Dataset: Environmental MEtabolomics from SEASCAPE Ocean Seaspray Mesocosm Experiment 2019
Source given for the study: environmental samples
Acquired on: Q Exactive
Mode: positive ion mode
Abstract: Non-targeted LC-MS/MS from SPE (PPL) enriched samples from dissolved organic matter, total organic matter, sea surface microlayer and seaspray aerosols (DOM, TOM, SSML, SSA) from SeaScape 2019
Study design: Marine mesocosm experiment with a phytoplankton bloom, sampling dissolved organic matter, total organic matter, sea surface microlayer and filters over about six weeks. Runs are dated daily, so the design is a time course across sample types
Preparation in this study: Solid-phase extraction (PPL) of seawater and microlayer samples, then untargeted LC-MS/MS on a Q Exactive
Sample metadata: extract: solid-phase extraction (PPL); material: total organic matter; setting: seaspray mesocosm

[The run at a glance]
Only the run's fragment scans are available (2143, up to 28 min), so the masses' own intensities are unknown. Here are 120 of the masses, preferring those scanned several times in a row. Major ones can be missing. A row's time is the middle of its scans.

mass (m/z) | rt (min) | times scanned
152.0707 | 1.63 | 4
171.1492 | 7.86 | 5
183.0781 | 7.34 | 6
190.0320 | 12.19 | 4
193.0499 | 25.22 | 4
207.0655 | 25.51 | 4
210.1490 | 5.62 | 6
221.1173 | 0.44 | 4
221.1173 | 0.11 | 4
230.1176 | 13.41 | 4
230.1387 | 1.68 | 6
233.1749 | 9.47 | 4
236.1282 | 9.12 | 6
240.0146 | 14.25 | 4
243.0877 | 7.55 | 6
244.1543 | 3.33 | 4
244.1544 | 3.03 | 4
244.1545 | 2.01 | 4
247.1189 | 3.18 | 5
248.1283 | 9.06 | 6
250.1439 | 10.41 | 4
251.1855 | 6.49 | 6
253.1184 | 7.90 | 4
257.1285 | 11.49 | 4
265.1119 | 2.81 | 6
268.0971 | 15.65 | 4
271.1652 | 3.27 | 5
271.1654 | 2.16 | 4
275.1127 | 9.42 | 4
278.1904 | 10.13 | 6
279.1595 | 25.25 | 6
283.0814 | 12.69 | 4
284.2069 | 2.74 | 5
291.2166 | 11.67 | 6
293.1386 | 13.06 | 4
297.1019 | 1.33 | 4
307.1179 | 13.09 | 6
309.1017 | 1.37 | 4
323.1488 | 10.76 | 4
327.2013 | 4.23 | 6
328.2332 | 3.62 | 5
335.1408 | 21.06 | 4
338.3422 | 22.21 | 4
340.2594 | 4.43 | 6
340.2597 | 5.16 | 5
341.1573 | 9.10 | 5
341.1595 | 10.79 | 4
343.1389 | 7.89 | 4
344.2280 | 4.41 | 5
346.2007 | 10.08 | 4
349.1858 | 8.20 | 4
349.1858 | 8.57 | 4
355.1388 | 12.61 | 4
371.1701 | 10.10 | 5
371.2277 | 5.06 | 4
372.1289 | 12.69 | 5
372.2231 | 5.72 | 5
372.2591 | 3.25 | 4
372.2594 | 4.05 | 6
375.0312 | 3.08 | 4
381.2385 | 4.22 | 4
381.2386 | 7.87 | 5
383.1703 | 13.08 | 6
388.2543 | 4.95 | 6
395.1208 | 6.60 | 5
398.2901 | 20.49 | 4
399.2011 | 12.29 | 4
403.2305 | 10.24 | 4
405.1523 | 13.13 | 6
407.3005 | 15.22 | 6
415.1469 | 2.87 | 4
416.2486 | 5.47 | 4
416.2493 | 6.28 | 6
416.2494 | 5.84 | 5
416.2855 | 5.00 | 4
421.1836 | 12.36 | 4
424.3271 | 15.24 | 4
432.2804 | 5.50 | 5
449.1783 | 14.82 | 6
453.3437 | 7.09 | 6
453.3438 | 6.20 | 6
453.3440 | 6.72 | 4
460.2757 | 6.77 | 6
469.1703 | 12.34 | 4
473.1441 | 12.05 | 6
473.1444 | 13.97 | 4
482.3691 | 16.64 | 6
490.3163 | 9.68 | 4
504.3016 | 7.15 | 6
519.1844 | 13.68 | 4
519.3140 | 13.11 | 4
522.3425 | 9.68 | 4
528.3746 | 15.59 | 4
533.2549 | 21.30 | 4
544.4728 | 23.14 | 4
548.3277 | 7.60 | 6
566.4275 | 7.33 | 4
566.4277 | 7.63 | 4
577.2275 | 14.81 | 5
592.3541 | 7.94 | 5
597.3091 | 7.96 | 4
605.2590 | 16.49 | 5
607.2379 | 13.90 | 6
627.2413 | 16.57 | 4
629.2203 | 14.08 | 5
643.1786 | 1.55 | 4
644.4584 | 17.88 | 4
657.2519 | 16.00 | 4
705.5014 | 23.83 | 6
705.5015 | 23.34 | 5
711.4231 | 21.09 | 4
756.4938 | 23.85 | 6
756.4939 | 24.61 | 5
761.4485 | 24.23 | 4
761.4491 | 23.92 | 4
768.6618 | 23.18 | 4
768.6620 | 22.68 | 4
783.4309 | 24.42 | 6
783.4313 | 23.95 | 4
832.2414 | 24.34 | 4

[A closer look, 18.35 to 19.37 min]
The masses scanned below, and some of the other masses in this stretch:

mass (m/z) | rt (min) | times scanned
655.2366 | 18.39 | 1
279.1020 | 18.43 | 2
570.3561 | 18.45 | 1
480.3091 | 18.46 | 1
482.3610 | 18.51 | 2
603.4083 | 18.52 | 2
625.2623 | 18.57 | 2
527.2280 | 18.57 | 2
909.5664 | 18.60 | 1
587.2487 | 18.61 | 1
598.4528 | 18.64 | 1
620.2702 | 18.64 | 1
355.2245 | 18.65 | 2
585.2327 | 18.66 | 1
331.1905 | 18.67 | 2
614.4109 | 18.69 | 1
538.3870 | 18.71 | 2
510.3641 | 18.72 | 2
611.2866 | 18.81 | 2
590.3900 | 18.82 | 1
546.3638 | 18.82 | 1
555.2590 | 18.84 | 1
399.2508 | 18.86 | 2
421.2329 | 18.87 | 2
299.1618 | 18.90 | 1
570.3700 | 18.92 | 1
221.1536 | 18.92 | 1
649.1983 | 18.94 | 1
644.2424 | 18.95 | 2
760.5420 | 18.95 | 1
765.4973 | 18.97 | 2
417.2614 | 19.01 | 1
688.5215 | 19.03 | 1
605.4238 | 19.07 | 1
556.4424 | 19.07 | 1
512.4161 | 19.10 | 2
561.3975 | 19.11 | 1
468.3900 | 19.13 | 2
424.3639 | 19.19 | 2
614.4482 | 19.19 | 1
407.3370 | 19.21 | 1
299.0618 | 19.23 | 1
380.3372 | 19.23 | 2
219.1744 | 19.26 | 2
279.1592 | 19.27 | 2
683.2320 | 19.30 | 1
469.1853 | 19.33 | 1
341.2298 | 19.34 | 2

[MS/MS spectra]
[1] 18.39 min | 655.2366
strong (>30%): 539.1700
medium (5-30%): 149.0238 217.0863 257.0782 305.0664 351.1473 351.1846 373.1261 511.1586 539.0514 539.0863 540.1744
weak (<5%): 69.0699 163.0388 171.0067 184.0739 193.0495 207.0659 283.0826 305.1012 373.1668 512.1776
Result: Ion formula probably C32H40NaO13+. A better scan would help confirm this.

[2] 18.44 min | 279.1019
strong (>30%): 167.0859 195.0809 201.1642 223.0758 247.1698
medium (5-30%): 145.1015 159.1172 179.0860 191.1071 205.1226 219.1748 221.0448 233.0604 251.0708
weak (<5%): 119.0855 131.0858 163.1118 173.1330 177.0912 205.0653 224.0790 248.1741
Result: C18H15O3+; most likely C18H14O3 as [M+H]+. No structure assigned.

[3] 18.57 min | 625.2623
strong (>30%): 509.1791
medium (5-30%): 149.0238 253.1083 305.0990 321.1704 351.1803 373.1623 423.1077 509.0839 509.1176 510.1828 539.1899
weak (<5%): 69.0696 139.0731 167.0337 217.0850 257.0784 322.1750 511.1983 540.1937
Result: C32H42NaO11+; most likely C32H42O11 as [M+Na]+. No structure assigned.
Assigned peaks: 149.0238 = C8H5O3+ | 305.0990 = C14H18NaO6+ | 321.1704 = C18H25O5+ | 351.1803 = C19H27O6+ | 373.1623 = C19H26NaO6+ | 509.1791 = C26H30NaO9+

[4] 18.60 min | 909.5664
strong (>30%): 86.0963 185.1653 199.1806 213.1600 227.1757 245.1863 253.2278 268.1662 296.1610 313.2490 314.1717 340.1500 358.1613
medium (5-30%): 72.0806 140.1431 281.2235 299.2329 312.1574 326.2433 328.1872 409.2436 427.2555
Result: Small ions: 140.1431 C9H18N+, 86.0963 C5H12N+, 72.0806 C4H10N+.

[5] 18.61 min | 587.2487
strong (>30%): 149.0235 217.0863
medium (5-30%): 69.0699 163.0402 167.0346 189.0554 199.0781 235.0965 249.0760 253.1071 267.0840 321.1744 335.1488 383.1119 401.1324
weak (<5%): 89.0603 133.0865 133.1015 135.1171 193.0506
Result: Ion formula probably C31H39O11+.
Assigned peaks: 69.0699 = C5H9+ | 89.0603 = C4H9O2+ | 133.0865 = C6H13O3+ | 149.0235 = C8H5O3+ | 167.0346 = C8H7O4+ | 189.0554 = C11H9O3+ | 217.0863 = C13H13O3+ | 235.0965 = C13H15O4+ | 249.0760 = C13H13O5+ | 253.1071 = C13H17O5+ | 335.1488 = C18H23O6+ | 383.1119 = C21H19O7+

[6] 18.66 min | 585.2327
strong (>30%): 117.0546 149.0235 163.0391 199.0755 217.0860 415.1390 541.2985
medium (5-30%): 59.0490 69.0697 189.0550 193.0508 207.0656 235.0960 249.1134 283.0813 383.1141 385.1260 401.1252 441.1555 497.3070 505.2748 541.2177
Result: Ion formula probably C31H37O11+.
Assigned peaks: 59.0490 = C3H7O+ | 69.0697 = C5H9+ | 117.0546 = C5H9O3+ | 149.0235 = C8H5O3+ | 163.0391 = C9H7O3+ | 189.0550 = C11H9O3+ | 199.0755 = C13H11O2+ | 207.0656 = C11H11O4+ | 217.0860 = C13H13O3+ | 235.0960 = C13H15O4+ | 283.0813 = C13H15O7+ | 383.1141 = C21H19O7+ | 415.1390 = C22H23O8+ | 441.1555 = C24H25O8+

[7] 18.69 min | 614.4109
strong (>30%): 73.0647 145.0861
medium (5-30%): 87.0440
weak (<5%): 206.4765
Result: C29H60NO12+; most likely C29H56O12 as [M+NH4]+. No structure assigned.
Assigned peaks: 73.0647 = C4H9O+ | 87.0440 = C4H7O2+ | 145.0861 = C7H13O3+

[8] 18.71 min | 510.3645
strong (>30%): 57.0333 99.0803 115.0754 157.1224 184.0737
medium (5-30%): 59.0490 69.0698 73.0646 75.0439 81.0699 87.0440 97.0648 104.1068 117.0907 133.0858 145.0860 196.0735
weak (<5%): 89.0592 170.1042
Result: Candidate ion formulas, none certain: C25H52NO9+ 0.81. Assuming C25H52NO9+: fragment formulas: 157.1224 C9H17O2+, 145.0860 C7H13O3+, 133.0858 C6H13O3+, 117.0907 C6H13O2+, 115.0754 C6H11O2+, 99.0803 C6H11O+, 97.0648 C6H9O+, 89.0592 C4H9O2+, 87.0440 C4H7O2+, 81.0699 C6H9+, 75.0439 C3H7O2+, 73.0646 C4H9O+, 69.0698 C5H9+, 59.0490 C3H7O+, 57.0333 C3H5O+.

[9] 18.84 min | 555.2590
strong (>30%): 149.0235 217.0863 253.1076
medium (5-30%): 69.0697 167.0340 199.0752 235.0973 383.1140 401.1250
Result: Candidate ion formulas, none certain: C31H39O9+ 0.89. Assuming C31H39O9+: peaks explained: 383.1140 C21H19O7+, 253.1076 C13H17O5+, 235.0973 C13H15O4+, 217.0863 C13H13O3+, 199.0752 C13H11O2+, 167.0340 C8H7O4+, 149.0235 C8H5O3+, 69.0697 C5H9+.

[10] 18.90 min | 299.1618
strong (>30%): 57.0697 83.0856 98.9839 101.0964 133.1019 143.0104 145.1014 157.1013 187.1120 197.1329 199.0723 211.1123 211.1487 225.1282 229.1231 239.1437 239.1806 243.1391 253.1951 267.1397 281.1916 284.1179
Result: Ion formula probably C12H28O6P+. A better scan would help confirm this.

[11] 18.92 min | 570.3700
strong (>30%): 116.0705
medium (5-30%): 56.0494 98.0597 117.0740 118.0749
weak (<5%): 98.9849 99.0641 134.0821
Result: Small ions: 116.0705 C5H10NO2+, 98.0597 C5H8NO+, 56.0494 C3H6N+.

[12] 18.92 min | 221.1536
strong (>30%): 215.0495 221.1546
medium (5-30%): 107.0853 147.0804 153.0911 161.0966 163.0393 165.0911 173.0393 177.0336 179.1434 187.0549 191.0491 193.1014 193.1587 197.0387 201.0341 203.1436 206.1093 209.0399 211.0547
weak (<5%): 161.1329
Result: Ion formula C14H21O2+; adduct and structure open. A better scan would help confirm this.

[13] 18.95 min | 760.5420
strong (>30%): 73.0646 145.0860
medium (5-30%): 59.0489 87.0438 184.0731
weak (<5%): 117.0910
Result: Small ions: 145.0860 C7H13O3+, 87.0438 C4H7O2+, 73.0646 C4H9O+, 59.0489 C3H7O+.

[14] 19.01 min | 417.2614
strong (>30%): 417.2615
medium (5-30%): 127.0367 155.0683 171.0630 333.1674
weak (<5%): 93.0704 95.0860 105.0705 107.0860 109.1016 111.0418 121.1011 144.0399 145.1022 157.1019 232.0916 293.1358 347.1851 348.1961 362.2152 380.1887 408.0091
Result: Ion formula probably C23H38NaO5+.
Assigned peaks: 93.0704 = C7H9+ | 95.0860 = C7H11+ | 105.0705 = C8H9+ | 107.0860 = C8H11+ | 109.1016 = C8H13+ | 111.0418 = C4H8NaO2+ | 121.1011 = C9H13+ | 127.0367 = C4H8NaO3+ | 155.0683 = C6H12NaO3+ | 157.1019 = C12H13+ | 171.0630 = C6H12NaO4+ | 293.1358 = C14H22NaO5+ | 333.1674 = C17H26NaO5+ | 417.2615 = C23H38NaO5+ (precursor)

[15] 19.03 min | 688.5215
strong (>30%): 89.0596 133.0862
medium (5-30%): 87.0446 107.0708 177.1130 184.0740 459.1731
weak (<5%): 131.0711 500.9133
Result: C34H74NO12+; most likely C34H70O12 as [M+NH4]+. No structure assigned. Class: Organooxygen compounds.
Possible structures for C34H70O12 [M+NH4]+ (probability): 0.36 CCCCCCCCCCCCOCCOCCOCCOCCOCCOCCOCCOCCOCCOCCOCCO | 0.04 CCCCCCCCCCC(C)OCCOCCOCCOCCOCCOCCOCCOCCOCCOCCOCCO (in silico) | 0.60 something else
Assigned peaks: 87.0446 = C4H7O2+ | 89.0596 = C4H9O2+ | 107.0708 = C4H11O3+ | 133.0862 = C6H13O3+ | 177.1130 = C8H17O4+

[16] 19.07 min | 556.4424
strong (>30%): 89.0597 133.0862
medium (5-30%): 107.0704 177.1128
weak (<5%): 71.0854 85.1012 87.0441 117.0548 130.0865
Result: Tentatively Octaethylene glycol monododecyl ether, CCCCCCCCCCCCOCCOCCOCCOCCOCCOCCOCCOCCO or a related isomer (C28H58O9, [M+NH4]+).
Assigned peaks: 89.0597 = C4H9O2+ | 107.0704 = C4H11O3+ | 133.0862 = C6H13O3+ | 177.1128 = C8H17O4+

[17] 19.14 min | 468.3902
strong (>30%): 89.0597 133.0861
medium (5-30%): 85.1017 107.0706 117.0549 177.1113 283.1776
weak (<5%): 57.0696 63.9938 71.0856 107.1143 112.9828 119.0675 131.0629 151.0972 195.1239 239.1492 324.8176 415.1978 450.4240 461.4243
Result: C24H54NO7+; most likely C24H50O7 as [M+NH4]+. No structure assigned. Class: Organooxygen compounds.
Possible structures for C24H50O7 [M+NH4]+ (probability): 0.38 Hexaethylene glycol monododecyl ether, CCCCCCCCCCCCOCCOCCOCCOCCOCCOCCO | 0.05 CCCCCCCCCCC(C)OCCOCCOCCOCCOCCOCCO (in silico) | 0.57 something else
Assigned peaks: 71.0856 = C5H11+ | 85.1017 = C6H13+ | 107.0706 = C4H11O3+ | 117.0549 = C5H9O3+ | 151.0972 = C6H15O4+

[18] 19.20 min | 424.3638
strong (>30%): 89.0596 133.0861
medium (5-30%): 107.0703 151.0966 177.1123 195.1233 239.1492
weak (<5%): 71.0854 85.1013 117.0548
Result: [M+NH4]+ of C22H46O6; probably Laureth-5, CCCCCCCCCCCCOCCOCCOCCOCCOCCO or a near isomer.
Assigned peaks: 71.0854 = C5H11+ | 85.1013 = C6H13+ | 107.0703 = C4H11O3+ | 117.0548 = C5H9O3+ | 151.0966 = C6H15O4+ | 195.1233 = C8H19O5+ | 239.1492 = C10H23O6+

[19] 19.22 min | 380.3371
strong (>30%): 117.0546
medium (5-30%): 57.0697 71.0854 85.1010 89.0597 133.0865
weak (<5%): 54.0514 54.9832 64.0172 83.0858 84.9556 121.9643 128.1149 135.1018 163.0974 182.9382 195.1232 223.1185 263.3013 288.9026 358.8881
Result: Ion formula probably C20H46NO5+.
Assigned peaks: 57.0697 = C4H9+ | 71.0854 = C5H11+ | 85.1010 = C6H13+ | 117.0546 = C5H9O3+ | 163.0974 = C7H15O4+ | 195.1232 = C8H19O5+

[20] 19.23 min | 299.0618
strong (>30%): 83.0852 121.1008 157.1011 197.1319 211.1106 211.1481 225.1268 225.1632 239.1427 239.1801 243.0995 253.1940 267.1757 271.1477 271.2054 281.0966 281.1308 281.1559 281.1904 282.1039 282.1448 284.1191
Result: Small ions: 83.0852 C6H11+.

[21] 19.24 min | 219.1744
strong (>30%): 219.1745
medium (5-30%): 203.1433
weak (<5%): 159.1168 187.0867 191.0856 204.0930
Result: C15H23O+; most likely C15H22O as [M+H]+. No structure assigned.
Possible structures for C15H22O [M+H]+ (probability): 0.28 2,2,3,4,5,6,7-heptamethyl-4H-1-benzofuran, CC1=C2OC(C)(C)C(C)=C2C(C)C(C)=C1C | 0.72 something else
Assigned peaks: 159.1168 = C12H15+ | 203.1433 = C14H19O+ | 219.1745 = C15H23O+ (precursor)

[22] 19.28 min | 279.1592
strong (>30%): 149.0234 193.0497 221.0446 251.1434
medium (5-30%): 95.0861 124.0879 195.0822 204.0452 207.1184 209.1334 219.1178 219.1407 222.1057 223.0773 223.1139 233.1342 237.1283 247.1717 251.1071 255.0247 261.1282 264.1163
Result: Ion formula probably C16H23O4+.

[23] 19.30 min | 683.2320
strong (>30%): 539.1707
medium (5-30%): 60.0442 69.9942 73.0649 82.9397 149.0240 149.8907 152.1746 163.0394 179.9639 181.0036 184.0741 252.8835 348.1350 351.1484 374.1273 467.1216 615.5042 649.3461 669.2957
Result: Ion formula probably C33H40NaO14+. A better scan would help confirm this.
Assigned peaks: 73.0649 = C4H9O+ | 149.0240 = C8H5O3+ | 163.0394 = C9H7O3+ | 539.1707 = C32H27O8+

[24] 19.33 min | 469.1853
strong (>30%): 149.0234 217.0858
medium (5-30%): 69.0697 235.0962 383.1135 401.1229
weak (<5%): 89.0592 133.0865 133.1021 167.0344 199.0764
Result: Ion formula probably C26H29O8+.
Assigned peaks: 69.0697 = C5H9+ | 89.0592 = C4H9O2+ | 149.0234 = C8H5O3+ | 217.0858 = C13H13O3+ | 235.0962 = C13H15O4+ | 383.1135 = C21H19O7+ | 401.1229 = C21H21O8+

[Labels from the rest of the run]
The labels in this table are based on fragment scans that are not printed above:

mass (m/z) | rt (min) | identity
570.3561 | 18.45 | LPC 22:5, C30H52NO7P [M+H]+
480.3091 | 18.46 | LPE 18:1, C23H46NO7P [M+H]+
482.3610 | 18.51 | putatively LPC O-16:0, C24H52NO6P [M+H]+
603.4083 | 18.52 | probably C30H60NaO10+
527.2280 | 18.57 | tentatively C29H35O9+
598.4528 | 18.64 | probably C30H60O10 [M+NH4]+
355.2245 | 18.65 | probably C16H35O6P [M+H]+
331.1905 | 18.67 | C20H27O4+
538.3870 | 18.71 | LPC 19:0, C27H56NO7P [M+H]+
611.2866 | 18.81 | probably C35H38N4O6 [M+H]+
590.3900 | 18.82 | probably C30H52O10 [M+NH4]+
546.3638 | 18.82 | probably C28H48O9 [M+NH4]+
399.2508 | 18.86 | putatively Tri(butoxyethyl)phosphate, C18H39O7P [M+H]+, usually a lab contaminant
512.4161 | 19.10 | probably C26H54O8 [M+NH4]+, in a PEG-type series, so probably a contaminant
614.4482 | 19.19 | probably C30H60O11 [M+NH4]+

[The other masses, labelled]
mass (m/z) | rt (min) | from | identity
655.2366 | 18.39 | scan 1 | tentatively C32H40NaO13+
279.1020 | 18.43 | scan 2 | probably C18H14O3 [M+H]+
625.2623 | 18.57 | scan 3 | probably C32H42O11 [M+Na]+
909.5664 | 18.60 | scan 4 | unknown
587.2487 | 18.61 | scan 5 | tentatively C31H39O11+
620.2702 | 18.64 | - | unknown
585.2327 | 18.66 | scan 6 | tentatively C31H37O11+
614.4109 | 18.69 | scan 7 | probably C29H56O12 [M+NH4]+
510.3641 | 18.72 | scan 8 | unknown
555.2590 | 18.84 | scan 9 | unknown
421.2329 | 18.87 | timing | probably [M+Na]+ of the molecule that gives 399.2508 (putatively Tri(butoxyethyl)phosphate), usually a lab contaminant
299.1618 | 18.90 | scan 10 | tentatively C12H28O6P+
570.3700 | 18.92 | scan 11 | unknown
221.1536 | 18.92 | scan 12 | probably C14H21O2+
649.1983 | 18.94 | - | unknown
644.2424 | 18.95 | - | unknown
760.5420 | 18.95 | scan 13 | unknown
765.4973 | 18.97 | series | likely a PEG-type polymer or detergent, in a series 44.026 Da apart in neutral mass
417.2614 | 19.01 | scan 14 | tentatively C23H38NaO5+
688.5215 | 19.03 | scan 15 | probably C34H70O12 [M+NH4]+
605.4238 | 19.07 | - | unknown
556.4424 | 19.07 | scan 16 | tentatively Octaethylene glycol monododecyl ether or an isomer, C28H58O9 [M+NH4]+, usually a lab contaminant
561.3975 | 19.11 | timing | probably [M+Na]+ of the molecule that gives 556.4424 (tentatively Octaethylene glycol monododecyl ether or an isomer), usually a lab contaminant
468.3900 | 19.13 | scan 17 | probably C24H50O7 [M+NH4]+, in a PEG-type series, so probably a contaminant
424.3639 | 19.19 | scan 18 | likely Laureth-5 or an isomer, C22H46O6 [M+NH4]+, usually a lab contaminant
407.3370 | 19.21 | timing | probably [M+H]+ of the molecule that gives 424.3639 (likely Laureth-5 or an isomer), usually a lab contaminant
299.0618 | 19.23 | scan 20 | unknown
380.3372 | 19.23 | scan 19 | tentatively C20H46NO5+, in a PEG-type series, so probably a contaminant
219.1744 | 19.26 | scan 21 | probably C15H22O [M+H]+
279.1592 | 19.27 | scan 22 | tentatively C16H23O4+
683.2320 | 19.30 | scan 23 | tentatively C33H40NaO14+
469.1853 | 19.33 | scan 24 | tentatively C26H29O8+
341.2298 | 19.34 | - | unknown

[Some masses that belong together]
- At 18.86 min, 2 masses probably come from one molecule, putatively Tri(butoxyethyl)phosphate (C18H39O7P), usually a lab contaminant: 399.2508 [M+H]+ and 421.2329 [M+Na]+.
- At 19.07 min, 2 masses probably come from one molecule, tentatively Octaethylene glycol monododecyl ether or an isomer (C28H58O9), usually a lab contaminant: 556.4424 [M+NH4]+ and 561.3975 [M+Na]+.
- At 19.19 min, 2 masses probably come from one molecule, likely Laureth-5 or an isomer (C22H46O6), usually a lab contaminant: 424.3639 [M+NH4]+ and 407.3370 [M+H]+.